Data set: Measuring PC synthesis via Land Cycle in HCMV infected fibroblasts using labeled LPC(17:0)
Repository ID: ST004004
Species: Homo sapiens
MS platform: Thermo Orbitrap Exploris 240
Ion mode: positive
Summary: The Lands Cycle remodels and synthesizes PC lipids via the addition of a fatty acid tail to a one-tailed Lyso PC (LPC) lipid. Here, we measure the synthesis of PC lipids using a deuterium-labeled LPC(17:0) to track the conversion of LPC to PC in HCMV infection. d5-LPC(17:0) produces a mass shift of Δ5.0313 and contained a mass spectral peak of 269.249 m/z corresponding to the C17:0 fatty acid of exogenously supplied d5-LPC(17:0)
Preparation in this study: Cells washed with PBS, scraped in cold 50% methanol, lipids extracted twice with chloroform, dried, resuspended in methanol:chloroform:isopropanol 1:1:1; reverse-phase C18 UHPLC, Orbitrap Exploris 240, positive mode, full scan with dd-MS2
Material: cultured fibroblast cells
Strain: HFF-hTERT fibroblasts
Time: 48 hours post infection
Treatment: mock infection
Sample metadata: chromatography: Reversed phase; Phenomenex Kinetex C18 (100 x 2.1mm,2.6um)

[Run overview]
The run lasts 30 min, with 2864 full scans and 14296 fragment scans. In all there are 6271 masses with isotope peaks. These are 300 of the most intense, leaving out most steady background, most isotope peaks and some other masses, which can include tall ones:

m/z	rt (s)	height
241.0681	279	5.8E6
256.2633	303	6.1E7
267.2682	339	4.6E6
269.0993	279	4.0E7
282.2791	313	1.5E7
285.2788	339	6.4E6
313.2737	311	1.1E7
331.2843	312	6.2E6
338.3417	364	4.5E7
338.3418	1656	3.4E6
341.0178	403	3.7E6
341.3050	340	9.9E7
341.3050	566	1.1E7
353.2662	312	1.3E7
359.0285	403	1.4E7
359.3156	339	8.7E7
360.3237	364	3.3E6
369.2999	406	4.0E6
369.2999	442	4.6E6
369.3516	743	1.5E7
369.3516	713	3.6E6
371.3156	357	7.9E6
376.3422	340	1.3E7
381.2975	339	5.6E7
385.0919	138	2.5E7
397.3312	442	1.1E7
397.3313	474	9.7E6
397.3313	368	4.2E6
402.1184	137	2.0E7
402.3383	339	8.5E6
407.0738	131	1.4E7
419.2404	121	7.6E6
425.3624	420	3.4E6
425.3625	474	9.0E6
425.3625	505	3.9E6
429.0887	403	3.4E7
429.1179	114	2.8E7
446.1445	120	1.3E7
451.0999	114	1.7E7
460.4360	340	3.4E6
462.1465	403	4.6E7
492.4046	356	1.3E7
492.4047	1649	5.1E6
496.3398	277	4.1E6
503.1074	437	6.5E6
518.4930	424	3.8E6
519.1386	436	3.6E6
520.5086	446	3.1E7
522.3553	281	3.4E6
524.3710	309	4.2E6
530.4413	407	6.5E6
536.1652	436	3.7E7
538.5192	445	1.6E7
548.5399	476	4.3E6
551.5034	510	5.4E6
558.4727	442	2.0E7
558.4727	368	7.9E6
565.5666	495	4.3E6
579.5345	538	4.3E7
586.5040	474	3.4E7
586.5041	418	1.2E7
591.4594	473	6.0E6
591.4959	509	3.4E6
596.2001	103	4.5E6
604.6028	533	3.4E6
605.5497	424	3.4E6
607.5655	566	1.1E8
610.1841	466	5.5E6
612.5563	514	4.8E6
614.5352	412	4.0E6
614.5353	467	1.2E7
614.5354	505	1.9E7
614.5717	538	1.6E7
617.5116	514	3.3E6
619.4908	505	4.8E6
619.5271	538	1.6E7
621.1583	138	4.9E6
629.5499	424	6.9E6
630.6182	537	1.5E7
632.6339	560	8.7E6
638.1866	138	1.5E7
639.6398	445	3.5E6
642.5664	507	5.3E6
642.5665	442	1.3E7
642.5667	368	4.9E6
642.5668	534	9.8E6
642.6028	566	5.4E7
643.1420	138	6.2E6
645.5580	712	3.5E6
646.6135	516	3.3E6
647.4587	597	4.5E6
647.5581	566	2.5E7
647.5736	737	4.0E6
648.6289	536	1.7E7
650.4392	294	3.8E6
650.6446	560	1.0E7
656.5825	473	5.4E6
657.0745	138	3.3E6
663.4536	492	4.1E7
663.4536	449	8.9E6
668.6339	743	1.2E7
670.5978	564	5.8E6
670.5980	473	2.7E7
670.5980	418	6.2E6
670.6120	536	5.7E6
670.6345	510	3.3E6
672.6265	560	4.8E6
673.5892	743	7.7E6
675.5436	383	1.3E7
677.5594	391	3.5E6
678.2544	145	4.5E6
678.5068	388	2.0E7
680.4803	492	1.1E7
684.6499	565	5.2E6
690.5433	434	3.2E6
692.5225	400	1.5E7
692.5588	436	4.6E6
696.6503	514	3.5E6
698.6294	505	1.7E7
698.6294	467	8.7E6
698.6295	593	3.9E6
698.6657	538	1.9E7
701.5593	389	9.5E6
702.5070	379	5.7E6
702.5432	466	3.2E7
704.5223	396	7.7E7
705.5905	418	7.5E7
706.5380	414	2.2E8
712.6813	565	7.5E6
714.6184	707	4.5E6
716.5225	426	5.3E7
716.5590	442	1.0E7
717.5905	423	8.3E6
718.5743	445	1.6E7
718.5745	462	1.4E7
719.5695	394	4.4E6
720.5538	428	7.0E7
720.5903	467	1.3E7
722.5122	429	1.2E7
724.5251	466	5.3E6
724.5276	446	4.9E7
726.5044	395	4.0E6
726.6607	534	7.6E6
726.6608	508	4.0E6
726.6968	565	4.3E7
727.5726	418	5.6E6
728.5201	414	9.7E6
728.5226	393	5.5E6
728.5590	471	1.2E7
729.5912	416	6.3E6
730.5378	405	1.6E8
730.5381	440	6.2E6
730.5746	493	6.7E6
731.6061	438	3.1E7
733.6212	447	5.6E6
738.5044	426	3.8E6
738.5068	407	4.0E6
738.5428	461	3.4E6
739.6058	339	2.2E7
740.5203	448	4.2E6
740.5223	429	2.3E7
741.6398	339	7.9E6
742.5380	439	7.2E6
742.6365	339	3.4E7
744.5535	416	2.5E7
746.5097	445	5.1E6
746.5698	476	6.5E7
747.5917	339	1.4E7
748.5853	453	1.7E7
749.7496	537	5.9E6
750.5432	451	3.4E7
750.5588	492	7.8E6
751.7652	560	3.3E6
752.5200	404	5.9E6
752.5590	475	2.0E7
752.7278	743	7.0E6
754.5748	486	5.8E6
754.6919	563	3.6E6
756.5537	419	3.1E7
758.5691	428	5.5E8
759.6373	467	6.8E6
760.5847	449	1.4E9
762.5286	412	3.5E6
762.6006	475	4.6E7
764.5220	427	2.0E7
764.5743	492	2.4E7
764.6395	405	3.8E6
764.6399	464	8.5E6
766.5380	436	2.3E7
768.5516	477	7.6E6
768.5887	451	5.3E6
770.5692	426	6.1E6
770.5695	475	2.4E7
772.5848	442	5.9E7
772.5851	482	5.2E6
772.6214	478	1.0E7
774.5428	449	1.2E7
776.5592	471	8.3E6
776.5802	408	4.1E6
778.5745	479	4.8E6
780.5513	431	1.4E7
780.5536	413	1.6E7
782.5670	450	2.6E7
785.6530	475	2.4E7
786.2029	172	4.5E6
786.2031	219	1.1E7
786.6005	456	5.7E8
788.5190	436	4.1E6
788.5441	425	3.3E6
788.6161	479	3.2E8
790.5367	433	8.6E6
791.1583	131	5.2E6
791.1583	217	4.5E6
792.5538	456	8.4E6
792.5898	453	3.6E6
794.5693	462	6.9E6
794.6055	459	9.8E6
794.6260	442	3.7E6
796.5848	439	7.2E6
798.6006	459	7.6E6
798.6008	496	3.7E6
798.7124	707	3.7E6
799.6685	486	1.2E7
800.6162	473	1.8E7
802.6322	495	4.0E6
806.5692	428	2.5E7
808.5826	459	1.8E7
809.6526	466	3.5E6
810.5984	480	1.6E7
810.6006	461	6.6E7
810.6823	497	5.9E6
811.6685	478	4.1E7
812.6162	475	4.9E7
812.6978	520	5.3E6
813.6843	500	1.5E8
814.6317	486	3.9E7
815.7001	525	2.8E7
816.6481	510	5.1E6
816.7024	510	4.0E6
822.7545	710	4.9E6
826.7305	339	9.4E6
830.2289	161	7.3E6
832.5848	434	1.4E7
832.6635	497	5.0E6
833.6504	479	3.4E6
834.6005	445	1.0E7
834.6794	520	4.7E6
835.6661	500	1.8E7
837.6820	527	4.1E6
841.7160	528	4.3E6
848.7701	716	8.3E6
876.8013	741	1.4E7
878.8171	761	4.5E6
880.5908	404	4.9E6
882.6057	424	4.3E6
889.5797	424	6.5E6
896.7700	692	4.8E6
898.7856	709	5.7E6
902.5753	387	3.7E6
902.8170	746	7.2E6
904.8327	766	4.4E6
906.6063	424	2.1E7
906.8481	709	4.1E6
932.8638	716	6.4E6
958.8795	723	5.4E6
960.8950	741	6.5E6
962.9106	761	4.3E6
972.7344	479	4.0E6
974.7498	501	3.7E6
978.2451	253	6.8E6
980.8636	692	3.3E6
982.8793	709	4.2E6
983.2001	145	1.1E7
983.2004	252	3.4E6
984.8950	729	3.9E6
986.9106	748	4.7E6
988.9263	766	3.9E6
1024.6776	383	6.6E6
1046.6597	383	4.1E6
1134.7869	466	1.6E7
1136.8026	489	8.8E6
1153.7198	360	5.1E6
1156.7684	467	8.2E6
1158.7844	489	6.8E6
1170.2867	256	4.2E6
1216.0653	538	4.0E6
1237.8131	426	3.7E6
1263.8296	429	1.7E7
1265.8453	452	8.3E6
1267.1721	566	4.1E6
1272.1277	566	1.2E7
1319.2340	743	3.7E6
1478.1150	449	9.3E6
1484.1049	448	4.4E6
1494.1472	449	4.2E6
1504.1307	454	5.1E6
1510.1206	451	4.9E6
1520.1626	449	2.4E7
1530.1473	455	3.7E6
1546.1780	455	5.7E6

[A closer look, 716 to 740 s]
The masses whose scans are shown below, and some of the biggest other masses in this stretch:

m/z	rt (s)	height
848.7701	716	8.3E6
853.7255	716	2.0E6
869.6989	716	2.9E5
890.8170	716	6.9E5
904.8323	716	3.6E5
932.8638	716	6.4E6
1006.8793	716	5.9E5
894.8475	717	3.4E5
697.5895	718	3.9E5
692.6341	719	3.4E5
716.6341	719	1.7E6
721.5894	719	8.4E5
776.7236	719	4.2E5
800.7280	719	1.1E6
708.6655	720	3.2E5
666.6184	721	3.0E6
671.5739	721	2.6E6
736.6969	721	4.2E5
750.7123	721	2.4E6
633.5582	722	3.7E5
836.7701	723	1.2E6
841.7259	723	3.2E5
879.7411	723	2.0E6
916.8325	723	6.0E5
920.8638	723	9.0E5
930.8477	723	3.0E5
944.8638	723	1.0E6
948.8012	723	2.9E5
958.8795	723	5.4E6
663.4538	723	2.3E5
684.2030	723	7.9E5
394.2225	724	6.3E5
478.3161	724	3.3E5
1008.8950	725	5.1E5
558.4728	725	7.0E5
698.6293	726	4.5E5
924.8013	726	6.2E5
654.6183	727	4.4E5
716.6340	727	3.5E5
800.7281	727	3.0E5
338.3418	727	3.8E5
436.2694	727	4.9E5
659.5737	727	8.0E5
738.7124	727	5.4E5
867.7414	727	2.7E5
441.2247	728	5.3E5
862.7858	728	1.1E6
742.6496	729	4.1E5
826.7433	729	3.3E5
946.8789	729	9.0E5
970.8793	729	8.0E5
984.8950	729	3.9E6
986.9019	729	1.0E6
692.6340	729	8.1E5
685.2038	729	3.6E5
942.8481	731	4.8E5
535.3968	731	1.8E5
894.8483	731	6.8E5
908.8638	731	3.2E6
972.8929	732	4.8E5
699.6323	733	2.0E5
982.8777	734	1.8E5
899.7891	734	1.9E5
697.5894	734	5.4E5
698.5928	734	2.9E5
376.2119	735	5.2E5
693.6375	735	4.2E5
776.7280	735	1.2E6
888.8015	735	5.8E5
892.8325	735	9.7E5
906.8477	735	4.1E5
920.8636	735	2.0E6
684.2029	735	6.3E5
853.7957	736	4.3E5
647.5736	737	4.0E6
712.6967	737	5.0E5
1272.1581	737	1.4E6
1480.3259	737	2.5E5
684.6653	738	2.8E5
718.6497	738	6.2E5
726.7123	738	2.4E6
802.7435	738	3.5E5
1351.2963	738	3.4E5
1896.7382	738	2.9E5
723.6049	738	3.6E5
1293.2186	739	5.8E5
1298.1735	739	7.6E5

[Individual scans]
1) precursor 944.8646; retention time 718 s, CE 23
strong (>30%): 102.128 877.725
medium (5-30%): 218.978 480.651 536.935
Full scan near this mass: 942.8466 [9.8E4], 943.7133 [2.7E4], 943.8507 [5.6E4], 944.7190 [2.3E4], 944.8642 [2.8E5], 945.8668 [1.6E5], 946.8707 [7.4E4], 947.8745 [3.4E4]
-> Best ion formula, uncertain: C60H114NO6+. Some main peaks are unassigned, so the spectrum may be mixed.

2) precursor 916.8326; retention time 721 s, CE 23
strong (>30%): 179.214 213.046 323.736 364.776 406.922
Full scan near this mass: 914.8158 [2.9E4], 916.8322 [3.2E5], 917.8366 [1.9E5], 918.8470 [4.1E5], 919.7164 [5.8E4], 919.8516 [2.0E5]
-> Best ion formula, uncertain: C58H110NO6+. Some main peaks are unassigned, so the spectrum may be mixed.

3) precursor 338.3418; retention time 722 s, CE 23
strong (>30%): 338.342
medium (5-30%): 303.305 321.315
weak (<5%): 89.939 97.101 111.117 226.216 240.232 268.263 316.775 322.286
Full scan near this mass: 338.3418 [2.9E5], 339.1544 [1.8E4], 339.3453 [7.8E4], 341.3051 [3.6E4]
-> A weak lead: FA 22:1 amide, C22H43NO, [M+H]+. (p = 0.68).
Assigned peaks:
  m/z 97.101 C7H13+
  m/z 111.117 C8H15+
  m/z 226.216 C14H28NO+
  m/z 240.232 C15H30NO+ loss of C7H14
  m/z 268.263 C17H34NO+ loss of C5H10
  m/z 303.305 C22H39+ loss of H2O + NH3
  m/z 321.315 C22H41O+ loss of NH3
  m/z 338.342 C22H44NO+ precursor

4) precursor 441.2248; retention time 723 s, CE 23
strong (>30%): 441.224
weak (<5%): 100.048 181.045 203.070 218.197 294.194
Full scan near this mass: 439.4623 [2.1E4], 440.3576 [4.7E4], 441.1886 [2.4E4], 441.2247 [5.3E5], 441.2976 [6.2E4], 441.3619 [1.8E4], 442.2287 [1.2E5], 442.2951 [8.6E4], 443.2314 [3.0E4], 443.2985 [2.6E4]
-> Best ion formula, uncertain: C24H34NaO6+.

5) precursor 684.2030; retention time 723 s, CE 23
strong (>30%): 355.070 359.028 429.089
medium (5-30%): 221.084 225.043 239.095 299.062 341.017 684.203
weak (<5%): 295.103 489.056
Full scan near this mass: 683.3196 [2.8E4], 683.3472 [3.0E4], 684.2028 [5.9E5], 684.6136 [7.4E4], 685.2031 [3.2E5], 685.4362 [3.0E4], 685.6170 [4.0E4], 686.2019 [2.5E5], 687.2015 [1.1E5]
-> Likely siloxane background ion. (p = 0.95)

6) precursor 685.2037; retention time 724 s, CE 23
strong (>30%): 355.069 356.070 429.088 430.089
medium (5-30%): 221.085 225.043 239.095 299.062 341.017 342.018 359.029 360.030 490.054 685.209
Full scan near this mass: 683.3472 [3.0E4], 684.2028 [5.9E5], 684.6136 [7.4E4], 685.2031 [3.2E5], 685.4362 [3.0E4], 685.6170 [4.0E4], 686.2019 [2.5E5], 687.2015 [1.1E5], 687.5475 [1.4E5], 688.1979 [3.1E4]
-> Likely siloxane background ion. (p = 0.95)

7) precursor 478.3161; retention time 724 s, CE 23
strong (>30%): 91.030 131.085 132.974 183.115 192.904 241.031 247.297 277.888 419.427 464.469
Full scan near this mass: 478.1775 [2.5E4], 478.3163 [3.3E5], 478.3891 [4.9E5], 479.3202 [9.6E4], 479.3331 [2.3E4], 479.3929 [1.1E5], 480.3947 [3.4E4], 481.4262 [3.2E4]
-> Best ion formula, uncertain: C27H44NO6+. Some main peaks are unassigned, so the spectrum may be mixed. The spectrum may be mixed.

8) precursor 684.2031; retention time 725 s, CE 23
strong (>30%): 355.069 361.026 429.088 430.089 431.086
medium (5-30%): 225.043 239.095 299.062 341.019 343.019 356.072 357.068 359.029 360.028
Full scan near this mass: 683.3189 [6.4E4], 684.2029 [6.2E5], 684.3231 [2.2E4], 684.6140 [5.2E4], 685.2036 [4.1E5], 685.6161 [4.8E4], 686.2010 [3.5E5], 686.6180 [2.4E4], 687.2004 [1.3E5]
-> Likely siloxane background ion. This scan alone may not settle the call. (p = 0.93)

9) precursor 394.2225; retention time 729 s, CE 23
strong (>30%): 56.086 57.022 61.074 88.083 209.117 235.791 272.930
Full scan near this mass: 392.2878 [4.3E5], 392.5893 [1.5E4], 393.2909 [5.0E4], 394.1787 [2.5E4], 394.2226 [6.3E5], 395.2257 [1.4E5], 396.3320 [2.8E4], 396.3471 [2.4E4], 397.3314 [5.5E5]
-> Best ion formula, uncertain: C21H32NO6+.

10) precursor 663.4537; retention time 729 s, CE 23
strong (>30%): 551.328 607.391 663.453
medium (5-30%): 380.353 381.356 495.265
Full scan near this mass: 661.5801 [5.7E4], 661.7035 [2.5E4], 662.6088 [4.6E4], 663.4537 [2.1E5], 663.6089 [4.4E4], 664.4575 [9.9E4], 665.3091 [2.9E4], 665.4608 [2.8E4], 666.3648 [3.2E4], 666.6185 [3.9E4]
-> [M+H]+ of C42H63O4P, probably Tris(2,4-di-tert-butylphenyl)phosphate, CC(C)(C)c1ccc(OP(=O)(Oc2ccc(C(C)(C)C)cc2C(C)(C)C)Oc2ccc(C(C)(C)C)cc2C(C)(C)C)c(C(C)(C)C)c1. (p = 0.78). Class: Organic phosphoric acids and derivatives.
Assigned peaks:
  m/z 495.265 C30H40O4P+
  m/z 551.328 C34H48O4P+
  m/z 607.391 C38H56O4P+ loss of C4H8
  m/z 663.453 C42H64O4P+ precursor
Ranked candidates for C42H63O4P [M+H]+:
  78% Tris(2,4-di-tert-butylphenyl)phosphate, CC(C)(C)c1ccc(OP(=O)(Oc2ccc(C(C)(C)C)cc2C(C)(C)C)Oc2ccc(C(C)(C)C)cc2C(C)(C)C)c(C(C)(C)C)c1
  22% other

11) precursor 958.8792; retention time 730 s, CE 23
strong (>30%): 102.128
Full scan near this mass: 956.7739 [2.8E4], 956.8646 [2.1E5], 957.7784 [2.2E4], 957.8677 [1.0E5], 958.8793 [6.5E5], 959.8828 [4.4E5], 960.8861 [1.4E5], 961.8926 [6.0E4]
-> Best ion formula, uncertain: C61H116NO6+. (p = 0.67)

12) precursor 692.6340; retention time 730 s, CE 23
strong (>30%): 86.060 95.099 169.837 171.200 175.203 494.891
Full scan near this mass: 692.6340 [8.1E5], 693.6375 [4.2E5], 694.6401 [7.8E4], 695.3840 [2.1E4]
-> Best ion formula, uncertain: C47H82NO2+. This scan alone may not settle the call. Some main peaks are unassigned, so the spectrum may be mixed.

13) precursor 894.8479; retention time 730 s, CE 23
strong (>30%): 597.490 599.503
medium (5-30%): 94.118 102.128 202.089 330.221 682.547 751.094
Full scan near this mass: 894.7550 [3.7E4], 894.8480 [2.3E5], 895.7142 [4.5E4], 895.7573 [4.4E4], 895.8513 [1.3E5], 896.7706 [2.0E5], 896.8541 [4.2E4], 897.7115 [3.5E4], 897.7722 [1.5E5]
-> Best ion formula, uncertain: C56H112NO6+. Some main peaks are unassigned, so the spectrum may be mixed.

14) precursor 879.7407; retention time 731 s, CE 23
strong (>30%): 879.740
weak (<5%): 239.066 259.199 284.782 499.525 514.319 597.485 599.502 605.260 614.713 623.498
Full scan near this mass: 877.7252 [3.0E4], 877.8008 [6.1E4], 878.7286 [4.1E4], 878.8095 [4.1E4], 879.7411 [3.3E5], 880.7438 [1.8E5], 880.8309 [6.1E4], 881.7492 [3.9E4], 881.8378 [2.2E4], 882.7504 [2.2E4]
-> Best ion formula, uncertain: C55H100NaO6+.

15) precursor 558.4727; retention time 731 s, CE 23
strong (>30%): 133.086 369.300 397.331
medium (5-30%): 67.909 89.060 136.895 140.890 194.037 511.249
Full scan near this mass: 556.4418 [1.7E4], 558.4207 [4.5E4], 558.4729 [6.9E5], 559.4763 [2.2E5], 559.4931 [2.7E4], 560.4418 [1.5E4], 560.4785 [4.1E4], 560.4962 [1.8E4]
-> Best ion formula, uncertain: C32H64NO6+.
Assigned peaks:
  m/z 369.300 C22H41O4+
  m/z 397.331 C24H45O4+

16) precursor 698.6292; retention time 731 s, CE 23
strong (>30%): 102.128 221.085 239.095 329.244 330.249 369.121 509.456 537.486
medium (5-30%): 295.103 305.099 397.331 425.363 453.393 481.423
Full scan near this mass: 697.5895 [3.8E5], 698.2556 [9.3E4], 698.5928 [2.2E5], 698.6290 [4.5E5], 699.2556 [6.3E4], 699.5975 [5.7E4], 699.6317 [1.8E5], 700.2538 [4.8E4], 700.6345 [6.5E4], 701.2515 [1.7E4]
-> Composition C42H84NO6+; not identified further.

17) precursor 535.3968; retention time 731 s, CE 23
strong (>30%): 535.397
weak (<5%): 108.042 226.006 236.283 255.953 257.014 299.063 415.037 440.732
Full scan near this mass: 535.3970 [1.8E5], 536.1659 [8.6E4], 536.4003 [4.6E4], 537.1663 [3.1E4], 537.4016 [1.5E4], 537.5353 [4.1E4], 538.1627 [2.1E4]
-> Best ion formula, uncertain: C30H56NaO6+. Another ion of the same compound would help confirm this.

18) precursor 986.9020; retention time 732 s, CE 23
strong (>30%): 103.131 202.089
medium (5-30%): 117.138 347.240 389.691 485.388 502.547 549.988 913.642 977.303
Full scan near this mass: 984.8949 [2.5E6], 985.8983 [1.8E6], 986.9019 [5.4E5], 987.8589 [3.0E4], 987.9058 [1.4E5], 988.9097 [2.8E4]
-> Best ion formula, uncertain: C63H118NO6+. What was isolated is the M+2 isotope of that ion.

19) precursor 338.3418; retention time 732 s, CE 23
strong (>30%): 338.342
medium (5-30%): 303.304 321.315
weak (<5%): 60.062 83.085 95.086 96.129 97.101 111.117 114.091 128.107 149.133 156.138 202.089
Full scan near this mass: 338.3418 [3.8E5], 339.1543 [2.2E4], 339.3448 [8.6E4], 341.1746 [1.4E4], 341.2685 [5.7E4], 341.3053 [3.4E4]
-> A weak lead: FA 22:1 amide, C22H43NO, [M+H]+. (p = 0.66).
Assigned peaks:
  m/z 83.085 C6H11+
  m/z 95.086 C7H11+
  m/z 97.101 C7H13+
  m/z 111.117 C8H15+
  m/z 114.091 C6H12NO+
  m/z 128.107 C7H14NO+
  m/z 149.133 C11H17+
  m/z 156.138 C9H18NO+
  m/z 303.304 C22H39+ loss of H2O + NH3
  m/z 321.315 C22H41O+ loss of NH3
  m/z 338.342 C22H44NO+ precursor

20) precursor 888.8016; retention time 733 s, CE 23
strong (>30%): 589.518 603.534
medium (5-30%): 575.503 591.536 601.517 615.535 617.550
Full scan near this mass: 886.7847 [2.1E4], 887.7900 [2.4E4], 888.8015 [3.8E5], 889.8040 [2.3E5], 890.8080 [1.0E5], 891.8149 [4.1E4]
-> [M+NH4]+ of TG 53:3, C56H102O6 (rule-based lipid annotation). Sum composition; the individual chains are not resolved.
Assigned peaks:
  m/z 575.503 C37H67O4+
  m/z 589.518 C38H69O4+
  m/z 591.536 C38H71O4+
  m/z 601.517 C39H69O4+
  m/z 603.534 C39H71O4+
  m/z 615.535 C40H71O4+
  m/z 617.550 C40H73O4+

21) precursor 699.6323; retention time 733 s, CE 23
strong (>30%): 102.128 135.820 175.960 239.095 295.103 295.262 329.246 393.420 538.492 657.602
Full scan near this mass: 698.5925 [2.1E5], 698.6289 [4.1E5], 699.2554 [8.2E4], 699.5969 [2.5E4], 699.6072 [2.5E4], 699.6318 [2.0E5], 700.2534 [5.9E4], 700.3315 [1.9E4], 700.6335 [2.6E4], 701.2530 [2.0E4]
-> Best ion formula, uncertain: C42H84NO6+. What was isolated is the M+1 isotope of that ion. The spectrum may be mixed.

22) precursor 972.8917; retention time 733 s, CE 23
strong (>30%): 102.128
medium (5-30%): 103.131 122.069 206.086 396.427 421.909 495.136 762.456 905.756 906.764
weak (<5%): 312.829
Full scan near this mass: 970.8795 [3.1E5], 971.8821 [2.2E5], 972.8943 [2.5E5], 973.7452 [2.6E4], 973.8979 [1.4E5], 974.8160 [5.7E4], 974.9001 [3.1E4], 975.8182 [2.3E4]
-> Best ion formula, uncertain: C62H118NO6+. This scan alone may not settle the call. (p = 0.72)

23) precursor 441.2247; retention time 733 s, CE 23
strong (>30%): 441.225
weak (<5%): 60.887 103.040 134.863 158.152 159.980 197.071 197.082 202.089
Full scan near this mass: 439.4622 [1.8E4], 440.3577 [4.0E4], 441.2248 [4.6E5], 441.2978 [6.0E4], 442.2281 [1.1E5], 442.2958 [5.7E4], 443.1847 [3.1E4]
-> Best ion formula, uncertain: C24H34NaO6+. Another ion of the same compound would help confirm this.

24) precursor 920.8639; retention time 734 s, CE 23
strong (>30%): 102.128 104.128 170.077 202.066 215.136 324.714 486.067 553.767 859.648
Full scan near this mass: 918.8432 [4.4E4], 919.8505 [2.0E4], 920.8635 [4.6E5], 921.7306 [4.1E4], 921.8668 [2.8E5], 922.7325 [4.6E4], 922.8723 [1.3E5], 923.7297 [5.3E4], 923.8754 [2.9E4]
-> Composition C58H114NO6+; not identified further.

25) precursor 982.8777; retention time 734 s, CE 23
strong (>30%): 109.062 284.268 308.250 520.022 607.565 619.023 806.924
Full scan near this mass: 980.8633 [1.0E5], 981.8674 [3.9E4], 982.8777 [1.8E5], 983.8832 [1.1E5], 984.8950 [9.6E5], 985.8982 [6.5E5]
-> Best ion formula, uncertain: C63H116NO6+. This scan alone may not settle the call.

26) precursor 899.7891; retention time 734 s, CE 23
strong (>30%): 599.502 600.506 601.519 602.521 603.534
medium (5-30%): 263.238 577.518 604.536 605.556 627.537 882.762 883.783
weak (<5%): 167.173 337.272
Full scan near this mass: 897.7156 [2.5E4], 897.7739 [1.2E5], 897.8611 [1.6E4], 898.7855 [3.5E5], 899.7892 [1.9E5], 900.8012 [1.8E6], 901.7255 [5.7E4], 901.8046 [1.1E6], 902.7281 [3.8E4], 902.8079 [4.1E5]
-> Best ion formula, uncertain: C57H104NO6+.

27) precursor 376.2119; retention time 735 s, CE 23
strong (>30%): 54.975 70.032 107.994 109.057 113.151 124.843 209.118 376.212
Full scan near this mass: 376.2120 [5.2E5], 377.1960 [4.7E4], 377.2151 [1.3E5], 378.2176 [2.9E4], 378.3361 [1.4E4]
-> Best ion formula, uncertain: C21H30NO5+. This scan alone may not settle the call. Some main peaks are unassigned, so the spectrum may be mixed.

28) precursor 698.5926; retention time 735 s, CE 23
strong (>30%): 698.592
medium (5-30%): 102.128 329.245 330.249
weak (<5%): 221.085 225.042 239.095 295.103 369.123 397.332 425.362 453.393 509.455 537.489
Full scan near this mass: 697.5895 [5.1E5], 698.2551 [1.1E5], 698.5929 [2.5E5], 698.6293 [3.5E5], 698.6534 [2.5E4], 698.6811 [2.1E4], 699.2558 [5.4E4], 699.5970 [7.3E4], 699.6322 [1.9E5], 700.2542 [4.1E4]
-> Best ion formula, uncertain: C47H78NaO2+. What was isolated is the M+1 isotope of that ion. The spectrum may be mixed.

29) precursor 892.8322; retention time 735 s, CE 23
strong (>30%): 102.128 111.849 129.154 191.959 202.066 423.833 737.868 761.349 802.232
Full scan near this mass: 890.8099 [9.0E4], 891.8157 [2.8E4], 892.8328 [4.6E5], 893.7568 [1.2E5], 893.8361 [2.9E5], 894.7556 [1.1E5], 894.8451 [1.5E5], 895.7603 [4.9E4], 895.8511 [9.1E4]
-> Best ion formula, uncertain: C56H110NO6+. Some main peaks are unassigned, so the spectrum may be mixed.

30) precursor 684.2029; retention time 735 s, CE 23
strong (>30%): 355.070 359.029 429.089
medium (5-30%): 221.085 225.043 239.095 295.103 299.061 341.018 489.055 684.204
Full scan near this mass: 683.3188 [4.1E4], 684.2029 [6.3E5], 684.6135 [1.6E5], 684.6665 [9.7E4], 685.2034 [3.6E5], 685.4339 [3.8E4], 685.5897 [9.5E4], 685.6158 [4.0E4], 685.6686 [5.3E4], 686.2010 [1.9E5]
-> Likely siloxane background ion. (p = 0.95)

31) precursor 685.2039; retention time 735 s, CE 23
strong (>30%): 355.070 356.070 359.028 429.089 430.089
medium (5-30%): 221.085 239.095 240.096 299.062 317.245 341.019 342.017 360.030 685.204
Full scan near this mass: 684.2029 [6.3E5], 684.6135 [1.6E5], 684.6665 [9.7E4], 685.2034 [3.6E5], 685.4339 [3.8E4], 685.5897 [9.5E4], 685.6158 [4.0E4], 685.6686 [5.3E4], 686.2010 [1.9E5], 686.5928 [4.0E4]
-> Likely siloxane background ion. (p = 0.95) The spectrum may be mixed.

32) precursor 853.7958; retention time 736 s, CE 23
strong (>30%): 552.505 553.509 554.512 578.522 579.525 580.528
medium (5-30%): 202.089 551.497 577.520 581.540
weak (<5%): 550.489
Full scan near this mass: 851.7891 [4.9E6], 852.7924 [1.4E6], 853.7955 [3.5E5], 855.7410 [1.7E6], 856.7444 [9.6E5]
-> Best ion formula, uncertain: C52H105N2O6+. Another ion of the same compound would help confirm this.

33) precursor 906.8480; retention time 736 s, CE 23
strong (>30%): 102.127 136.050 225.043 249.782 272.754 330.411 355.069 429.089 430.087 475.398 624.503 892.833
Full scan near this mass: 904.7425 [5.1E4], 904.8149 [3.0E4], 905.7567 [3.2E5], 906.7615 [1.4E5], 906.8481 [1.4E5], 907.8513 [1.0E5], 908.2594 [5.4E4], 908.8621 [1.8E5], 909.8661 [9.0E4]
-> Best ion formula, uncertain: C57H112NO6+. The spectrum may be mixed.

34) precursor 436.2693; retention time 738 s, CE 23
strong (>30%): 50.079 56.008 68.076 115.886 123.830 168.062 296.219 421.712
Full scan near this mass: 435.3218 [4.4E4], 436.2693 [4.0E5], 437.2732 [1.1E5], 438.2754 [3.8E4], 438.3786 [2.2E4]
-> Best ion formula, uncertain: C24H38NO6+. Some main peaks are unassigned, so the spectrum may be mixed.

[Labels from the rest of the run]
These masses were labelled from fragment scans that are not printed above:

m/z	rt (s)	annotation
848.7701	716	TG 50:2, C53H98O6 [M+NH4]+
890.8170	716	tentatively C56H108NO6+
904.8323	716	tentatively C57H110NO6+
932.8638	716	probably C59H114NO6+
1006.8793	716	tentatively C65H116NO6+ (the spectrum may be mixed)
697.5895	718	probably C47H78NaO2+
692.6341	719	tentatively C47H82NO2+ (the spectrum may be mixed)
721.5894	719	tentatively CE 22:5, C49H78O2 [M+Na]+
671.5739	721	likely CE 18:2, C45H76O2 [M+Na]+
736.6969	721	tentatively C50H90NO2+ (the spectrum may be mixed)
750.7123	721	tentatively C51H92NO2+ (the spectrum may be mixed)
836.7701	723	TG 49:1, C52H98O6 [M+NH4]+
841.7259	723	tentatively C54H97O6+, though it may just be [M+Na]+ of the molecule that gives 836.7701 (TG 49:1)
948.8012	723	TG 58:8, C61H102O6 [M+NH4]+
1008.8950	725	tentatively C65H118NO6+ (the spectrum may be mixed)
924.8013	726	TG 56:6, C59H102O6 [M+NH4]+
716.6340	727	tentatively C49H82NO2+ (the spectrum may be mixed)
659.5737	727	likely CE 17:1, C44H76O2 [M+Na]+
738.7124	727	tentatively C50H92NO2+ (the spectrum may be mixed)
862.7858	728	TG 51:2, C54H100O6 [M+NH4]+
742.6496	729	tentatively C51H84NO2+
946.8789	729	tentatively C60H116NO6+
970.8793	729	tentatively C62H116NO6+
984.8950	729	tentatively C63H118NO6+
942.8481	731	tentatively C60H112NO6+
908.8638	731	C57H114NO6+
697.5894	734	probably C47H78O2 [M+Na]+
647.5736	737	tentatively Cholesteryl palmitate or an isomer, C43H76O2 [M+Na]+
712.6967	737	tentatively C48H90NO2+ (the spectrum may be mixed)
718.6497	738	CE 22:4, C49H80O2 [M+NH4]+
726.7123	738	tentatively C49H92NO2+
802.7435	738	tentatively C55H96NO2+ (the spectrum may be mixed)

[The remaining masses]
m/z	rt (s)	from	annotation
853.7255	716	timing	probably [M+Na]+ of the molecule that gives 848.7701 (TG 50:2)
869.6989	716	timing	probably [M+K]+ of the molecule that gives 848.7701 (TG 50:2)
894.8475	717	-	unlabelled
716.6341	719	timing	probably [M+NH4]+ of the molecule that gives 721.5894 (tentatively CE 22:5)
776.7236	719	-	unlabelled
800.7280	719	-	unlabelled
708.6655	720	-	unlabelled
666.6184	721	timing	probably [M+NH4]+ of the molecule that gives 671.5739 (likely CE 18:2)
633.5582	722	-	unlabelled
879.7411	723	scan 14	tentatively C55H100NaO6+
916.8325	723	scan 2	tentatively C58H110NO6+ (the spectrum may be mixed)
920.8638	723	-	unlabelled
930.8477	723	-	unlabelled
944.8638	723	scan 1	tentatively C60H114NO6+ (the spectrum may be mixed)
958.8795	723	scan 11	tentatively C61H116NO6+
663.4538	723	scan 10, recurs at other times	likely Tris(2,4-di-tert-butylphenyl)phosphate, C42H63O4P [M+H]+, usually a lab contaminant (perhaps background, or a peak's tail)
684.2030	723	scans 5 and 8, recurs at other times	probably a siloxane background ion (perhaps background, or a peak's tail)
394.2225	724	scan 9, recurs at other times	tentatively C21H32NO6+ (perhaps background, or a peak's tail)
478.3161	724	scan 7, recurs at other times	tentatively C27H44NO6+ (the spectrum may be mixed) (perhaps background, or a peak's tail)
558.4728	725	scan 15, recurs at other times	tentatively C32H64NO6+ (perhaps background, or a peak's tail)
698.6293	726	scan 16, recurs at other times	probably C42H84NO6+ (perhaps background, or a peak's tail)
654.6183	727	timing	probably [M+NH4]+ of the molecule that gives 659.5737 (likely CE 17:1)
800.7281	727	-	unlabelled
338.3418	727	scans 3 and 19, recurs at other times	tentatively FA 22:1 amide, C22H43NO [M+H]+, usually a lab contaminant (perhaps background, or a peak's tail)
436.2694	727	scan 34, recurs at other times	tentatively C24H38NO6+ (the spectrum may be mixed) (perhaps background, or a peak's tail)
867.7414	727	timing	probably [M+Na]+ of the molecule that gives 862.7858 (TG 51:2)
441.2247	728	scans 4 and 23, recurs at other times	tentatively C24H34NaO6+ (perhaps background, or a peak's tail)
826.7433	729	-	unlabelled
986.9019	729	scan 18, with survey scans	probably an isotope peak of 984.8950
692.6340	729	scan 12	tentatively C47H82NO2+ (the spectrum may be mixed)
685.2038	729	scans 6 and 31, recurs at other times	probably a siloxane background ion (perhaps background, or a peak's tail)
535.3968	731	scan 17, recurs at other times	tentatively C30H56NaO6+ (perhaps background, or a peak's tail)
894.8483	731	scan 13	tentatively C56H112NO6+ (the spectrum may be mixed)
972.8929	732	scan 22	tentatively C62H118NO6+
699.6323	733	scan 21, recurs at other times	perhaps an isotope peak of C42H84NO6+ (perhaps background, or a peak's tail)
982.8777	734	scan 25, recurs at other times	tentatively C63H116NO6+ (perhaps background, or a peak's tail)
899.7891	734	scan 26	perhaps an isotope peak of C57H104NO6+
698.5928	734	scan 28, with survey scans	probably an isotope peak of 697.5894
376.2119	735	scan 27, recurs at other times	tentatively C21H30NO5+ (the spectrum may be mixed) (perhaps background, or a peak's tail)
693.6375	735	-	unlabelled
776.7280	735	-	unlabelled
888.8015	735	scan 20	TG 53:3, C56H102O6 [M+NH4]+
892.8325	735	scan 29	tentatively C56H110NO6+ (the spectrum may be mixed)
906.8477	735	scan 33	tentatively C57H112NO6+ (the spectrum may be mixed)
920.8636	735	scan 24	probably C58H114NO6+
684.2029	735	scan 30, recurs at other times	probably a siloxane background ion (perhaps background, or a peak's tail)
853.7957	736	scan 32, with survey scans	probably an isotope peak of 850.7858, and not the ion that its scan alone suggests
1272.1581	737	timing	probably [2M+Na]+ of the molecule that gives 647.5736 (tentatively Cholesteryl palmitate or an isomer)
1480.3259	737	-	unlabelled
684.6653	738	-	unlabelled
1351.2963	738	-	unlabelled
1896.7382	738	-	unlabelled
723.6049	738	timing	probably [M+Na]+ of the molecule that gives 718.6497 (CE 22:4)
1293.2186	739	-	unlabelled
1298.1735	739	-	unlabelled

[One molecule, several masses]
- At 716 s, 3 masses probably come from one molecule, TG 50:2 (C53H98O6): 848.7701 [M+NH4]+, 853.7255 [M+Na]+ and 869.6989 [M+K]+.
- At 719 s, 2 masses probably come from one molecule, tentatively CE 22:5 (C49H78O2): 721.5894 [M+Na]+ and 716.6341 [M+NH4]+.
- At 721 s, 2 masses probably come from one molecule, likely CE 18:2 (C45H76O2): 671.5739 [M+Na]+ and 666.6184 [M+NH4]+.
- At 727 s, 2 masses probably come from one molecule, likely CE 17:1 (C44H76O2): 659.5737 [M+Na]+ and 654.6183 [M+NH4]+.
- At 728 s, 2 masses probably come from one molecule, TG 51:2 (C54H100O6): 862.7858 [M+NH4]+ and 867.7414 [M+Na]+.
- At 737 s, 2 masses probably come from one molecule, tentatively Cholesteryl palmitate or an isomer (C43H76O2): 647.5736 [M+Na]+ and 1272.1581 [2M+Na]+.
- At 738 s, 2 masses probably come from one molecule, CE 22:4 (C49H80O2): 718.6497 [M+NH4]+ and 723.6049 [M+Na]+.